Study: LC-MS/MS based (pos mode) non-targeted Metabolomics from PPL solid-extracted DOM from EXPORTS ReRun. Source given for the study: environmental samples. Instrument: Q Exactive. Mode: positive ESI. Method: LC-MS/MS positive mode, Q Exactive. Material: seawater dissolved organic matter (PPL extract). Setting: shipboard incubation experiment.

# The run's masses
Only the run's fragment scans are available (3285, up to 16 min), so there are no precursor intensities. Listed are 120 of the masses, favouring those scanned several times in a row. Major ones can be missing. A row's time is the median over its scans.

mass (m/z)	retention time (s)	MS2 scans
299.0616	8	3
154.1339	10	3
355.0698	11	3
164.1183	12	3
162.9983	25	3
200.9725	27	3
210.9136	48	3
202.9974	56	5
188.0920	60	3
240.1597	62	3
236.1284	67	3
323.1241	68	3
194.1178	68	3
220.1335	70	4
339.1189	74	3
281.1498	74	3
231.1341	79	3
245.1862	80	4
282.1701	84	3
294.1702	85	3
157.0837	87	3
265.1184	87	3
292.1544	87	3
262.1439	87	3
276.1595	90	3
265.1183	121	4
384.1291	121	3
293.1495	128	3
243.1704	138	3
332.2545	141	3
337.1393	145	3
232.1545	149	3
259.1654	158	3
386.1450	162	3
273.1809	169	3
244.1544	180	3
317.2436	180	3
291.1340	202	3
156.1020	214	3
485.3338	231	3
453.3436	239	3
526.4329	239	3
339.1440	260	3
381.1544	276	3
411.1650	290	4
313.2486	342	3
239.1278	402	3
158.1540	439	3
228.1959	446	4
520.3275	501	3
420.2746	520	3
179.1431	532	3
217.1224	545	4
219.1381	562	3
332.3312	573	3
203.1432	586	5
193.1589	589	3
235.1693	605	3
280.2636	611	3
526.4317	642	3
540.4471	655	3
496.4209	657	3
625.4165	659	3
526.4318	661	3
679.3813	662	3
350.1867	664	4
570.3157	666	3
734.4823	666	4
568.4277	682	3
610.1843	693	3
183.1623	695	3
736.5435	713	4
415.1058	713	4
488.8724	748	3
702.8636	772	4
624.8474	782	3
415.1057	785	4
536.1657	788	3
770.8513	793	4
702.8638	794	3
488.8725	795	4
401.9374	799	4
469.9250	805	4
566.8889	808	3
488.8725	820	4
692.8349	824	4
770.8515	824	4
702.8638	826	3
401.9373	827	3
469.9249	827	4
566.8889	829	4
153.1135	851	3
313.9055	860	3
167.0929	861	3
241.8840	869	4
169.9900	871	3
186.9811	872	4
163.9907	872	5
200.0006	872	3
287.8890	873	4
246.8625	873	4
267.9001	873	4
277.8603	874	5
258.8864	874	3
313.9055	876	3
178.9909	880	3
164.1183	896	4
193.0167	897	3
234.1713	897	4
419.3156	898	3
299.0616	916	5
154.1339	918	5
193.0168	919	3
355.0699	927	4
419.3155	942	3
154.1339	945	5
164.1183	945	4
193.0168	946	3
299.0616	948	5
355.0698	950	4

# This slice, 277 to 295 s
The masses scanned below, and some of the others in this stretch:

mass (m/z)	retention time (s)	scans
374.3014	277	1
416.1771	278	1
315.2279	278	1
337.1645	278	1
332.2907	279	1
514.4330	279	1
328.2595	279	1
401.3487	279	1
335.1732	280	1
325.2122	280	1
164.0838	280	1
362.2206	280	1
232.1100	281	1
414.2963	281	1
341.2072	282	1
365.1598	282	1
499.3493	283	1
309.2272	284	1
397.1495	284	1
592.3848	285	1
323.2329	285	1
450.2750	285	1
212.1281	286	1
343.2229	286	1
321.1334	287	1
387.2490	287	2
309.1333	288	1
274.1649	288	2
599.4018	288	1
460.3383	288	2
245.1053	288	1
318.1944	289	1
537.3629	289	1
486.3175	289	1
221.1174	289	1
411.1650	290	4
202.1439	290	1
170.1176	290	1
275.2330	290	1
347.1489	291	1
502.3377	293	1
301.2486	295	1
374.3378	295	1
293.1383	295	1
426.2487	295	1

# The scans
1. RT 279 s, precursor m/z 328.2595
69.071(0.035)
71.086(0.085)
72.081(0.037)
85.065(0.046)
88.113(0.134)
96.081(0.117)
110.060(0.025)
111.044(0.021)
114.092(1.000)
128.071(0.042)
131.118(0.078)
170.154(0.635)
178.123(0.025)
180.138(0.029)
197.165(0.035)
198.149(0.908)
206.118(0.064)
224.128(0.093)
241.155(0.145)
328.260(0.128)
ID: Ion formula C17H34N3O3+; adduct and structure open. Estimated probability 0.99.
Peak assignments: 71.086 C5H11+ | 85.065 C5H9O+ | 88.113 C5H14N+ | 96.081 C6H10N+ | 114.092 C6H12NO+ | 128.071 C6H10NO2+ | 131.118 C6H15N2O+ | 170.154 C10H20NO+ | 198.149 C11H20NO2+ | 241.155 C12H21N2O3+ | 328.260 precursor

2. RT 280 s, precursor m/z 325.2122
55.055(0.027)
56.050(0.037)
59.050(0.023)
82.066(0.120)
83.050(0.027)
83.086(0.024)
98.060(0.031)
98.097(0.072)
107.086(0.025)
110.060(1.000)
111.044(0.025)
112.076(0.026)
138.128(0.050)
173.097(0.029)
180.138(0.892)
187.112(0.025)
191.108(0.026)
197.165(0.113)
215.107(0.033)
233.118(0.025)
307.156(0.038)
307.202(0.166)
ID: Ion formula C17H29N2O4+; adduct and structure open. Estimated probability 0.99.
Peak assignments: 82.066 C5H8N+ | 98.097 C6H12N+ | 110.060 C6H8NO+ | 138.128 C9H16N+ | 180.138 C11H18NO+ | 197.165 C11H21N2O+ | 307.202 C17H27N2O3+

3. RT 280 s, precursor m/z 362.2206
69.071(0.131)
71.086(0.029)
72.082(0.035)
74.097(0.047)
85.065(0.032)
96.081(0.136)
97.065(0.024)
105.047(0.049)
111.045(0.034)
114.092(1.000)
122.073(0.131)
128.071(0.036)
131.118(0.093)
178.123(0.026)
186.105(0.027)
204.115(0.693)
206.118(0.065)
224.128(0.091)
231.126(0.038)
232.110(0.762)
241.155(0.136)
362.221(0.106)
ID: Fragments with one fitting formula: 131.118 C6H15N2O+, 114.092 C6H12NO+, 96.081 C6H10N+. Formula: undetermined. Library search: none.

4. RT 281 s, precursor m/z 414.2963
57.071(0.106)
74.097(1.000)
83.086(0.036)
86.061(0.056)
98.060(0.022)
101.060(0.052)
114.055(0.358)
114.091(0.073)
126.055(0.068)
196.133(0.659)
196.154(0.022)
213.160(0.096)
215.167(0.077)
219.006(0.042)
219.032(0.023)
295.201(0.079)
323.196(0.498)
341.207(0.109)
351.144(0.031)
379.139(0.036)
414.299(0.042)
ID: Ion C21H40N3O5+, likely [M+H]+ of C21H39N3O5; structure open. This scan alone may not settle the call. Estimated probability 0.90.
Peak assignments: 57.071 C4H9+ | 74.097 C4H12N+ | 86.061 C4H8NO+ | 101.060 C5H9O2+ | 114.055 C5H8NO2+ | 114.091 C6H12NO+ | 126.055 C6H8NO2+ | 196.133 C11H18NO2+ | 213.160 C11H21N2O2+ | 414.299 precursor

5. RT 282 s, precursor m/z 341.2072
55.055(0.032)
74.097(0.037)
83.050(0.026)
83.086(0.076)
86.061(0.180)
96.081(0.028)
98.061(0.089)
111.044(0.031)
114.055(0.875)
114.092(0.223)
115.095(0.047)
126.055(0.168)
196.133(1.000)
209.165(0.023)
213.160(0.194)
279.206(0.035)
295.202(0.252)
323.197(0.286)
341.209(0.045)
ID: Ion formula C17H29N2O5+; adduct and structure open. Estimated probability 1.00.
Peak assignments: 83.086 C6H11+ | 86.061 C4H8NO+ | 98.061 C5H8NO+ | 114.055 C5H8NO2+ | 114.092 C6H12NO+ | 126.055 C6H8NO2+ | 196.133 C11H18NO2+ | 213.160 C11H21N2O2+ | 295.202 C16H27N2O3+ | 323.197 C17H27N2O4+ | 341.209 precursor

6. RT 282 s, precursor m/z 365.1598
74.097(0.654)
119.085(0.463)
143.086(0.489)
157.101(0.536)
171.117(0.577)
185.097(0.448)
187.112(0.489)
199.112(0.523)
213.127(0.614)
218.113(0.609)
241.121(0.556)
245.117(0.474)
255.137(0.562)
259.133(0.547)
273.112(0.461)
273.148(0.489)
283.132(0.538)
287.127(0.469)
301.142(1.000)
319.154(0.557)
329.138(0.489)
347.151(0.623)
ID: Ion C19H25O7+, likely [M+H]+ of C19H24O7; structure open. Estimated probability 0.94.
Peak assignments: 119.085 C9H11+ | 143.086 C11H11+ | 157.101 C12H13+ | 171.117 C13H15+ | 185.097 C13H13O+ | 187.112 C13H15O+ | 199.112 C14H15O+ | 213.127 C15H17O+ | 273.112 C16H17O4+ | 319.154 C18H23O5+

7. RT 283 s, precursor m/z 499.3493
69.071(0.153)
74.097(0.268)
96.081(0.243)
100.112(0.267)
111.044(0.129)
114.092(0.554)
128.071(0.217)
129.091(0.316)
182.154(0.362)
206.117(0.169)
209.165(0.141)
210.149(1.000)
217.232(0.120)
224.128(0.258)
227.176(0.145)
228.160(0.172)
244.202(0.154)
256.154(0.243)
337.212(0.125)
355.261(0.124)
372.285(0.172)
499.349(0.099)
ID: Ion C25H47N4O6+, likely [M+H]+ of C25H46N4O6; structure open. Estimated probability 0.92.
Peak assignments: 69.071 C5H9+ | 74.097 C4H12N+ | 96.081 C6H10N+ | 100.112 C6H14N+ | 111.044 C6H7O2+ | 114.092 C6H12NO+ | 128.071 C6H10NO2+ | 129.091 C7H13O2+ | 182.154 C11H20NO+ | 206.117 C12H16NO2+ | 209.165 C12H21N2O+ | 210.149 C12H20NO2+ | 224.128 C12H18NO3+ | 227.176 C12H23N2O2+ | 228.160 C12H22NO3+ | 244.202 C12H26N3O2+ | 337.212 C18H29N2O4+ | 355.261 C19H35N2O4+ | 499.349 precursor

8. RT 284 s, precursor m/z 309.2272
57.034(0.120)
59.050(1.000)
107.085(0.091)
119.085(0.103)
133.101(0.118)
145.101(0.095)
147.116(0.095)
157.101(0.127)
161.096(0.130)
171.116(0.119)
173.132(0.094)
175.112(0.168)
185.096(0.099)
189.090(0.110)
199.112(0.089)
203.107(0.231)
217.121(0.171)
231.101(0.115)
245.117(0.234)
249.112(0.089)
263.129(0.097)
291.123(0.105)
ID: Tentative composition C15H33O6+. This scan alone may not settle the call. Estimated probability 0.72.
Peak assignments: 57.034 C3H5O+ | 59.050 C3H7O+ | 107.085 C8H11+ | 119.085 C9H11+ | 133.101 C10H13+ | 145.101 C11H13+ | 147.116 C11H15+ | 157.101 C12H13+ | 161.096 C11H13O+
Candidates for C15H32O6 [M+H]+, with the chance of each: PPG (5), CC(O)COC(C)COC(C)COC(C)COC(C)CO: 0.27 | 1,2,3-Tris((1-ethoxy)ethoxy)propane, CCOC(C)OCC(COC(C)OCC)OC(C)OCC: 0.04 | CC(O)COC(C)COCC(C)OCC(C)OCC(C)O: 0.03 | none of these: 0.66

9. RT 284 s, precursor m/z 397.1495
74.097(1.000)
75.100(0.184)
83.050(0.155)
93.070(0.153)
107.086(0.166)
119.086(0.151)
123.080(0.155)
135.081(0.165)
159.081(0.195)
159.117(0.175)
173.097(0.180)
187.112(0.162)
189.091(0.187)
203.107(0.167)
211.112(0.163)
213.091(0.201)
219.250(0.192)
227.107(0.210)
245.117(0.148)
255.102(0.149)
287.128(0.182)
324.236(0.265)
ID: Ion C19H25O9+, likely [M+H]+ of C19H24O9; structure open. Estimated probability 0.85.
Peak assignments: 83.050 C5H7O+ | 93.070 C7H9+ | 107.086 C8H11+ | 119.086 C9H11+ | 123.080 C8H11O+ | 135.081 C9H11O+ | 159.081 C11H11O+ | 159.117 C12H15+ | 173.097 C12H13O+ | 187.112 C13H15O+ | 189.091 C12H13O2+ | 203.107 C13H15O2+ | 211.112 C15H15O+ | 213.091 C14H13O2+ | 227.107 C15H15O2+ | 245.117 C15H17O3+ | 255.102 C16H15O3+ | 287.128 C17H19O4+

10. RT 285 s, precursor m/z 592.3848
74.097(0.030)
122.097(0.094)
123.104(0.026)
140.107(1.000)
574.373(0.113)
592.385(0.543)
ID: Ion formula C33H54NO8+; adduct and structure open. Estimated probability 0.91.
Peak assignments: 122.097 C8H12N+ | 140.107 C8H14NO+ | 592.385 precursor

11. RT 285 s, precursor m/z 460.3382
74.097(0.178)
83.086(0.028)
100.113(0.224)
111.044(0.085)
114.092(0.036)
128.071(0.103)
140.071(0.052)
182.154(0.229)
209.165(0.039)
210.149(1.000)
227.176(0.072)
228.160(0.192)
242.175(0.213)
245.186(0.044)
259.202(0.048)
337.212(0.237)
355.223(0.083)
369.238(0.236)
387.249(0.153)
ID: Ion C23H46N3O6+, likely [M+NH4]+ of C23H42N2O6; structure open. Estimated probability 0.75.
Peak assignments: 74.097 C4H12N+ | 100.113 C6H14N+ | 111.044 C6H7O2+ | 128.071 C6H10NO2+ | 140.071 C7H10NO2+ | 182.154 C11H20NO+ | 210.149 C12H20NO2+ | 227.176 C12H23N2O2+ | 228.160 C12H22NO3+ | 242.175 C13H24NO3+ | 245.186 C12H25N2O3+ | 259.202 C13H27N2O3+ | 387.249 C19H35N2O6+

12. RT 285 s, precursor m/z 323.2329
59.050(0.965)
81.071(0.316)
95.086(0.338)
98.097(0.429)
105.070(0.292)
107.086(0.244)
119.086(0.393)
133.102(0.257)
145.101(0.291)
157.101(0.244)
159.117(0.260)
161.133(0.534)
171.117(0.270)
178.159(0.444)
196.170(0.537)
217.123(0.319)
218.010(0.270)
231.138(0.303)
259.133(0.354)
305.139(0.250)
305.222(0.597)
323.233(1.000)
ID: Tentative composition C18H31N2O3+. Estimated probability 0.67.
Peak assignments: 59.050 C3H7O+ | 81.071 C6H9+ | 95.086 C7H11+ | 98.097 C6H12N+ | 105.070 C8H9+ | 107.086 C8H11+ | 119.086 C9H11+ | 133.102 C10H13+ | 145.101 C11H13+ | 157.101 C12H13+ | 159.117 C12H15+ | 161.133 C12H17+ | 171.117 C13H15+ | 178.159 C12H20N+ | 196.170 C12H22NO+ | 231.138 C15H19O2+ | 323.233 precursor

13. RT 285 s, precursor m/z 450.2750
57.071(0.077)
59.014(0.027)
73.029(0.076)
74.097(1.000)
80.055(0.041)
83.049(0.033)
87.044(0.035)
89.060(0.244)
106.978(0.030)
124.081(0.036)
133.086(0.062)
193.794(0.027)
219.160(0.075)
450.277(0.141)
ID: Tentative formulas, best first: C27H36N3O3+ 0.59. The first would be C27H35N3O3 as [M+H]+. If C27H36N3O3+: assigned product ions: 74.097 C4H12N+, 73.029 C3H5O2+, 57.071 C4H9+. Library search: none.

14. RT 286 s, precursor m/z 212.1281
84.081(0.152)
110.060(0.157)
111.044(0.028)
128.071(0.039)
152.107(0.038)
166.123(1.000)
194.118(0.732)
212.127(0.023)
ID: Ion C11H18NO3+, likely [M+H]+ of C11H17NO3; structure open. Estimated probability 0.71.
Peak assignments: 84.081 C5H10N+ | 110.060 C6H8NO+ | 166.123 C10H16NO+ | 194.118 C11H16NO2+ | 212.127 precursor

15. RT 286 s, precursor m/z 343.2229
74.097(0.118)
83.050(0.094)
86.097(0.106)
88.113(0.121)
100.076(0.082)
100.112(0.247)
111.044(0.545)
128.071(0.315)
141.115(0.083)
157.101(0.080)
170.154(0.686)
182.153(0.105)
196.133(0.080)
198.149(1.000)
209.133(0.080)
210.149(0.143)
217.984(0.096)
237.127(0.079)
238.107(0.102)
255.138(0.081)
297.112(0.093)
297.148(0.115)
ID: Ion C17H31N2O5+, likely [M+H]+ of C17H30N2O5; structure open. Estimated probability 0.82.
Peak assignments: 74.097 C4H12N+ | 83.050 C5H7O+ | 86.097 C5H12N+ | 88.113 C5H14N+ | 100.076 C5H10NO+ | 100.112 C6H14N+ | 111.044 C6H7O2+ | 128.071 C6H10NO2+ | 157.101 C12H13+ | 170.154 C10H20NO+ | 198.149 C11H20NO2+ | 209.133 C16H17+ | 210.149 C12H20NO2+

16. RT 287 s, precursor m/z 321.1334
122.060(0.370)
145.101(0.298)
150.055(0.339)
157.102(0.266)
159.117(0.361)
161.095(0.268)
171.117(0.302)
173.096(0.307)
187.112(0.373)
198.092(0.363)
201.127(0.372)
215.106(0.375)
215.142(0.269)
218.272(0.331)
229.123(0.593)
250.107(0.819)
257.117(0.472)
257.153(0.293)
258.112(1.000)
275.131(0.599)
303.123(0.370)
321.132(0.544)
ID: Ion C17H21O6+, likely [M+H]+ of C17H20O6; structure open. Estimated probability 0.84.
Peak assignments: 145.101 C11H13+ | 157.102 C12H13+ | 159.117 C12H15+ | 171.117 C13H15+ | 173.096 C12H13O+ | 187.112 C13H15O+ | 201.127 C14H17O+ | 229.123 C15H17O2+ | 303.123 C17H19O5+ | 321.132 precursor

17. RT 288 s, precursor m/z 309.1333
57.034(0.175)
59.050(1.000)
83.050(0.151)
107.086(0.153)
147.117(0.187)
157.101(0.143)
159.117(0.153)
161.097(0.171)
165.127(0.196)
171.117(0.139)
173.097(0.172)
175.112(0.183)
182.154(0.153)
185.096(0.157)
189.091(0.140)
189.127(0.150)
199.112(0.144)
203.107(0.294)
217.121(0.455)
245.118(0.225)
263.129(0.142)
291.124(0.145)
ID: Ion C16H21O6+, likely [M+H]+ of C16H20O6; structure open. Estimated probability 0.94.
Peak assignments: 57.034 C3H5O+ | 59.050 C3H7O+ | 83.050 C5H7O+ | 107.086 C8H11+ | 147.117 C11H15+ | 157.101 C12H13+ | 159.117 C12H15+ | 161.097 C11H13O+ | 165.127 C11H17O+ | 171.117 C13H15+ | 173.097 C12H13O+ | 175.112 C12H15O+ | 185.096 C13H13O+ | 189.091 C12H13O2+ | 189.127 C13H17O+ | 199.112 C14H15O+ | 203.107 C13H15O2+ | 245.118 C15H17O3+ | 263.129 C15H19O4+ | 291.124 C16H19O5+

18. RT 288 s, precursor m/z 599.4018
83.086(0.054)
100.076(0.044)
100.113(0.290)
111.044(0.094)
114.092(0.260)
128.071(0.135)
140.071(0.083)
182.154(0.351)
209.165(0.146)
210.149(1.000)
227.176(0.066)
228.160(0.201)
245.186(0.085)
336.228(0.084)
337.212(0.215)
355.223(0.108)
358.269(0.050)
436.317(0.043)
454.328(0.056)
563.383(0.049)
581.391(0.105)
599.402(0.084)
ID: [M+H]+ of C30H54N4O8; a weak lead is O=C(O)CCCCCNC(=O)CCCCCNC(=O)CCCCCNC(=O)CCCCCNC(=O)CCCCC(=O)O or something close to it. Estimated probability 0.52. Likely class: Fatty Acyls.
Peak assignments: 83.086 C6H11+ | 100.076 C5H10NO+ | 100.113 C6H14N+ | 111.044 C6H7O2+ | 114.092 C6H12NO+ | 128.071 C6H10NO2+ | 140.071 C7H10NO2+ | 182.154 C11H20NO+ | 209.165 C12H21N2O+ | 210.149 C12H20NO2+ | 227.176 C12H23N2O2+ | 228.160 C12H22NO3+ | 245.186 C12H25N2O3+ | 336.228 C18H30N3O3+ | 337.212 C18H29N2O4+ | 355.223 C18H31N2O5+ | 436.317 C24H42N3O4+ | 454.328 C24H44N3O5+ | 563.383 C30H51N4O6+ | 581.391 C30H53N4O7+ | 599.402 precursor
Candidates for C30H54N4O8 [M+H]+, with the chance of each: O=C(O)CCCCCNC(=O)CCCCCNC(=O)CCCCCNC(=O)CCCCCNC(=O)CCCCC(=O)O: 0.13 | none of these: 0.87

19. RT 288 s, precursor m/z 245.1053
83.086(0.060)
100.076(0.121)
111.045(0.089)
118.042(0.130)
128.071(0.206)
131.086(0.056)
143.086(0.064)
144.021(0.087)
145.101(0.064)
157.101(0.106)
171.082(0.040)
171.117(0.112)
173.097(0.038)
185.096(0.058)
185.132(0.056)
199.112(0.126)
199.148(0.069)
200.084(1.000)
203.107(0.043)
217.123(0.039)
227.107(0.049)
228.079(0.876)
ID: Neutral losses: NH3 to 228.079, CH3NO to 200.084. Tentative formulas, best first: C11H18ClN2O2+ 0.68. The first would be C11H17ClN2O2 as [M+H]+. If C11H18ClN2O2+: fragment formulas: 228.079 C11H15ClNO2+, 200.084 C10H15ClNO+, 145.101 C11H13+, 144.021 C6H7ClNO+, 143.086 C11H11+, 131.086 C10H11+, 128.071 C6H10NO2+, 118.042 C5H9ClN+, 111.045 C6H7O2+, 100.076 C5H10NO+, 83.086 C6H11+. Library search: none.

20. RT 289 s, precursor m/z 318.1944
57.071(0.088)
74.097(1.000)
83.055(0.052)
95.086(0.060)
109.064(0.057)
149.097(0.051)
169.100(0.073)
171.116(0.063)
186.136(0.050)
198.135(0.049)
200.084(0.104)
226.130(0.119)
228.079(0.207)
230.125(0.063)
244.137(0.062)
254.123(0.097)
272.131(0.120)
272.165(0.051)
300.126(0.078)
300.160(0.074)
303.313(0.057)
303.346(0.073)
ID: Fragments with one fitting formula: 95.086 C7H11+, 74.097 C4H12N+. Formula: undetermined. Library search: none.

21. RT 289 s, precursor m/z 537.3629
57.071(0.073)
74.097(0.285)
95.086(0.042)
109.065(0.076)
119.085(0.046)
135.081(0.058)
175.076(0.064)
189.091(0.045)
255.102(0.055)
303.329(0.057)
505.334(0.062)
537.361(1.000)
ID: Fragments with one fitting formula: 135.081 C9H11O+, 109.065 C7H9O+, 95.086 C7H11+, 74.097 C4H12N+. Formula: undetermined. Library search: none.

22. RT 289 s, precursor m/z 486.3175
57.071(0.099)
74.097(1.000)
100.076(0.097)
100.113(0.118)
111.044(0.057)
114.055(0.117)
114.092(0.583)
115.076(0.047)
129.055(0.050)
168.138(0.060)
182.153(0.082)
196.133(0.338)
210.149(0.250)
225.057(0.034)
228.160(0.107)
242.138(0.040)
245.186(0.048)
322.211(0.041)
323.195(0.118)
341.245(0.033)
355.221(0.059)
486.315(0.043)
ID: Ion C24H44N3O7+, likely [M+H]+ of C24H43N3O7; structure open. Estimated probability 0.93.
Peak assignments: 57.071 C4H9+ | 74.097 C4H12N+ | 100.076 C5H10NO+ | 100.113 C6H14N+ | 111.044 C6H7O2+ | 114.055 C5H8NO2+ | 114.092 C6H12NO+ | 115.076 C6H11O2+ | 129.055 C6H9O3+ | 168.138 C10H18NO+ | 182.153 C11H20NO+ | 196.133 C11H18NO2+ | 210.149 C12H20NO2+ | 228.160 C12H22NO3+ | 245.186 C12H25N2O3+ | 486.315 precursor
Candidates for C24H43N3O7 [M+H]+, with the chance of each: O=C(O)CCCCCNC(=O)CCCCCNC(=O)CCCCCNC(=O)CCCCC(=O)O: 0.14 | none of these: 0.86

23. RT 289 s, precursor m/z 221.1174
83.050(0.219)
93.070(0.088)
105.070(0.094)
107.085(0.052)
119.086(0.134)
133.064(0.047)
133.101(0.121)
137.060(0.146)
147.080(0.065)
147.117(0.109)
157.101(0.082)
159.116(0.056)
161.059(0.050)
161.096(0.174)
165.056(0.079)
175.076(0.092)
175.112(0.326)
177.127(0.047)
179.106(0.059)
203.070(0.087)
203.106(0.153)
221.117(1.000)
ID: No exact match. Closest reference: Terrecyclic Acid, C=C1C(=O)CC2C3CCC(C(=O)O)C12CC3(C)C ([M+H]+ 249.1485), shifted by -28.0313 (-C2H4). (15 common, 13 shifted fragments) That gives C13H16O3 ([M+H]+). Treat the relationship as a lead only.
Peak assignments: 93.070 C7H9+ | 105.070 C8H9+ | 107.085 C8H11+ | 119.086 C9H11+ | 133.064 C9H9O+ | 133.101 C10H13+ | 137.060 C8H9O2+ | 147.080 C10H11O+ | 147.117 C11H15+ | 157.101 C12H13+ | 161.096 C11H13O+ | 165.056 C9H9O3+ | 175.076 C11H11O2+ | 175.112 C12H15O+ | 177.127 C12H17O+ | 203.106 C13H15O2+ | 221.117 precursor

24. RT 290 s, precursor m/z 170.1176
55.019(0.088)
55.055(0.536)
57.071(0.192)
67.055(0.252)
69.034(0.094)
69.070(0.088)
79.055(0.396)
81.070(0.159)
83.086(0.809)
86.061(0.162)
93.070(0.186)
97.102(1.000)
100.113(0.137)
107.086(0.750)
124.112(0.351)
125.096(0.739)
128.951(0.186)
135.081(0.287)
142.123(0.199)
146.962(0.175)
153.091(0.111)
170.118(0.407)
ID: Level 3: related to the [M+H-H2O]+ ion of Azelaic acid, O=C(O)CCCCCCCC(=O)O, with +HN -O (-0.9840 Da). (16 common, 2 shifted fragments) Ion formula C9H16NO2+. The link is tentative.
Peak assignments: 55.019 C3H3O+ | 55.055 C4H7+ | 67.055 C5H7+ | 69.034 C4H5O+ | 69.070 C5H9+ | 79.055 C6H7+ | 81.070 C6H9+ | 83.086 C6H11+ | 86.061 C4H8NO+ | 93.070 C7H9+ | 97.102 C7H13+ | 100.113 C6H14N+ | 107.086 C8H11+ | 124.112 C8H14N+ | 125.096 C8H13O+ | 135.081 C9H11O+ | 170.118 precursor

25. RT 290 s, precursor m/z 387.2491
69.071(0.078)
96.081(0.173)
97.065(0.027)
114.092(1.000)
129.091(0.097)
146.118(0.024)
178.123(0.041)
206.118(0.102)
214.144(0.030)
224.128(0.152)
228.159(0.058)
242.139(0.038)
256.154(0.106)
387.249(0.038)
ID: Ion C19H35N2O6+, likely [M+H]+ of C19H34N2O6; structure open. Estimated probability 1.00.
Peak assignments: 69.071 C5H9+ | 96.081 C6H10N+ | 114.092 C6H12NO+ | 129.091 C7H13O2+ | 178.123 C11H16NO+ | 206.118 C12H16NO2+ | 224.128 C12H18NO3+ | 228.159 C12H22NO3+ | 256.154 C13H22NO4+ | 387.249 precursor

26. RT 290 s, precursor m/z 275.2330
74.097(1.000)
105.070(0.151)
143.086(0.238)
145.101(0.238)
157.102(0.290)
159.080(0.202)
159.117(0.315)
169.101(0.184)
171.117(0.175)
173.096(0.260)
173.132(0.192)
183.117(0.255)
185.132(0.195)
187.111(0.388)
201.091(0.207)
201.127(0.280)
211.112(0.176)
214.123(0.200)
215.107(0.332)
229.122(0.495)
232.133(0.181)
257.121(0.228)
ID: Fragments with one fitting formula: 74.097 C4H12N+. Formula: undetermined. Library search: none.

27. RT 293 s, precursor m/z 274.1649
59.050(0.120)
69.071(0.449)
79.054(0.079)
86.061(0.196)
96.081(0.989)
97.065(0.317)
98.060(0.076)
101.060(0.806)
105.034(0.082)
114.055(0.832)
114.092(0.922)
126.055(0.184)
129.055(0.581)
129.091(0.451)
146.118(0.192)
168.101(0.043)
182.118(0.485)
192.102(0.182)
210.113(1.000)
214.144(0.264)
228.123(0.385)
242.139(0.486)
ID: Ion C13H24NO5+, likely [M+H]+ of C13H23NO5; structure open. Estimated probability 0.99.
Peak assignments: 59.050 C3H7O+ | 69.071 C5H9+ | 79.054 C6H7+ | 86.061 C4H8NO+ | 96.081 C6H10N+ | 97.065 C6H9O+ | 98.060 C5H8NO+ | 101.060 C5H9O2+ | 105.034 C7H5O+ | 114.055 C5H8NO2+ | 114.092 C6H12NO+ | 126.055 C6H8NO2+ | 129.055 C6H9O3+ | 129.091 C7H13O2+ | 146.118 C7H16NO2+ | 168.101 C9H14NO2+ | 182.118 C10H16NO2+ | 192.102 C11H14NO2+ | 210.113 C11H16NO3+ | 214.144 C11H20NO3+ | 228.123 C11H18NO4+ | 242.139 C12H20NO4+
Candidates for C13H23NO5 [M+H]+, with the chance of each: COC(=O)CCCCCNC(=O)CCCC(=O)OC (in silico): 0.11 | 6-[(6-methoxy-6-oxohexyl)amino]-6-oxohexanoic acid, COC(=O)CCCCCNC(=O)CCCCC(=O)O: 0.04 | none of these: 0.85

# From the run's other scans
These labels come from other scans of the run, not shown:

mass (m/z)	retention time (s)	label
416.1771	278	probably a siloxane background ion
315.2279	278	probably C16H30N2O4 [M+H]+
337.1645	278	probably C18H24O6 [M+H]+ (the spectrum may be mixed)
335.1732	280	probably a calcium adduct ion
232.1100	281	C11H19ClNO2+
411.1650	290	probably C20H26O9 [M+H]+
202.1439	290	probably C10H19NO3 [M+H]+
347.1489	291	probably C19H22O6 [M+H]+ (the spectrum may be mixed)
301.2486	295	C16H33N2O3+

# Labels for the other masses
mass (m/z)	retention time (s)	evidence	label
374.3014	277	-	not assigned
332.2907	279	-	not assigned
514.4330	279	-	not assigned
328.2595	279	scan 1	C17H34N3O3+
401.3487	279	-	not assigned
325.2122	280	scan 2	C17H29N2O4+
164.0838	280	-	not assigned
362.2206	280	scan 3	not assigned
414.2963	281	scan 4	probably C21H39N3O5 [M+H]+
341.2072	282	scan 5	C17H29N2O5+
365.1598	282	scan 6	probably C19H24O7 [M+H]+
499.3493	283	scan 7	probably C25H46N4O6 [M+H]+
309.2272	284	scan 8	tentatively C15H33O6+
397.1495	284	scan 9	probably C19H24O9 [M+H]+
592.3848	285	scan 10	C33H54NO8+
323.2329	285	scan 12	tentatively C18H31N2O3+
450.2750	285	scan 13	not assigned
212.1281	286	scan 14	probably C11H17NO3 [M+H]+
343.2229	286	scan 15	probably C17H30N2O5 [M+H]+
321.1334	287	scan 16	probably C17H20O6 [M+H]+
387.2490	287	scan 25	probably C19H34N2O6 [M+H]+
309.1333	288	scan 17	probably C16H20O6 [M+H]+
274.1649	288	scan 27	probably C13H23NO5 [M+H]+
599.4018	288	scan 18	tentatively O=C(O)CCCCCNC(=O)CCCCCNC(=O)CCCCCNC(=O)CCCCCNC(=O)CCCCC(=O)O or an isomer, C30H54N4O8 [M+H]+, usually a lab contaminant
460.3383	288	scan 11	probably C23H42N2O6 [M+NH4]+
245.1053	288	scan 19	not assigned
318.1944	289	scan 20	not assigned
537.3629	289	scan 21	not assigned
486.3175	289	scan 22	probably C24H43N3O7 [M+H]+
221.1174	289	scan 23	probably C13H16O3 [M+H]+
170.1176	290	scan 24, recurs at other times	C9H16NO2+ (perhaps background, or a peak's tail)
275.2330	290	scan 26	not assigned
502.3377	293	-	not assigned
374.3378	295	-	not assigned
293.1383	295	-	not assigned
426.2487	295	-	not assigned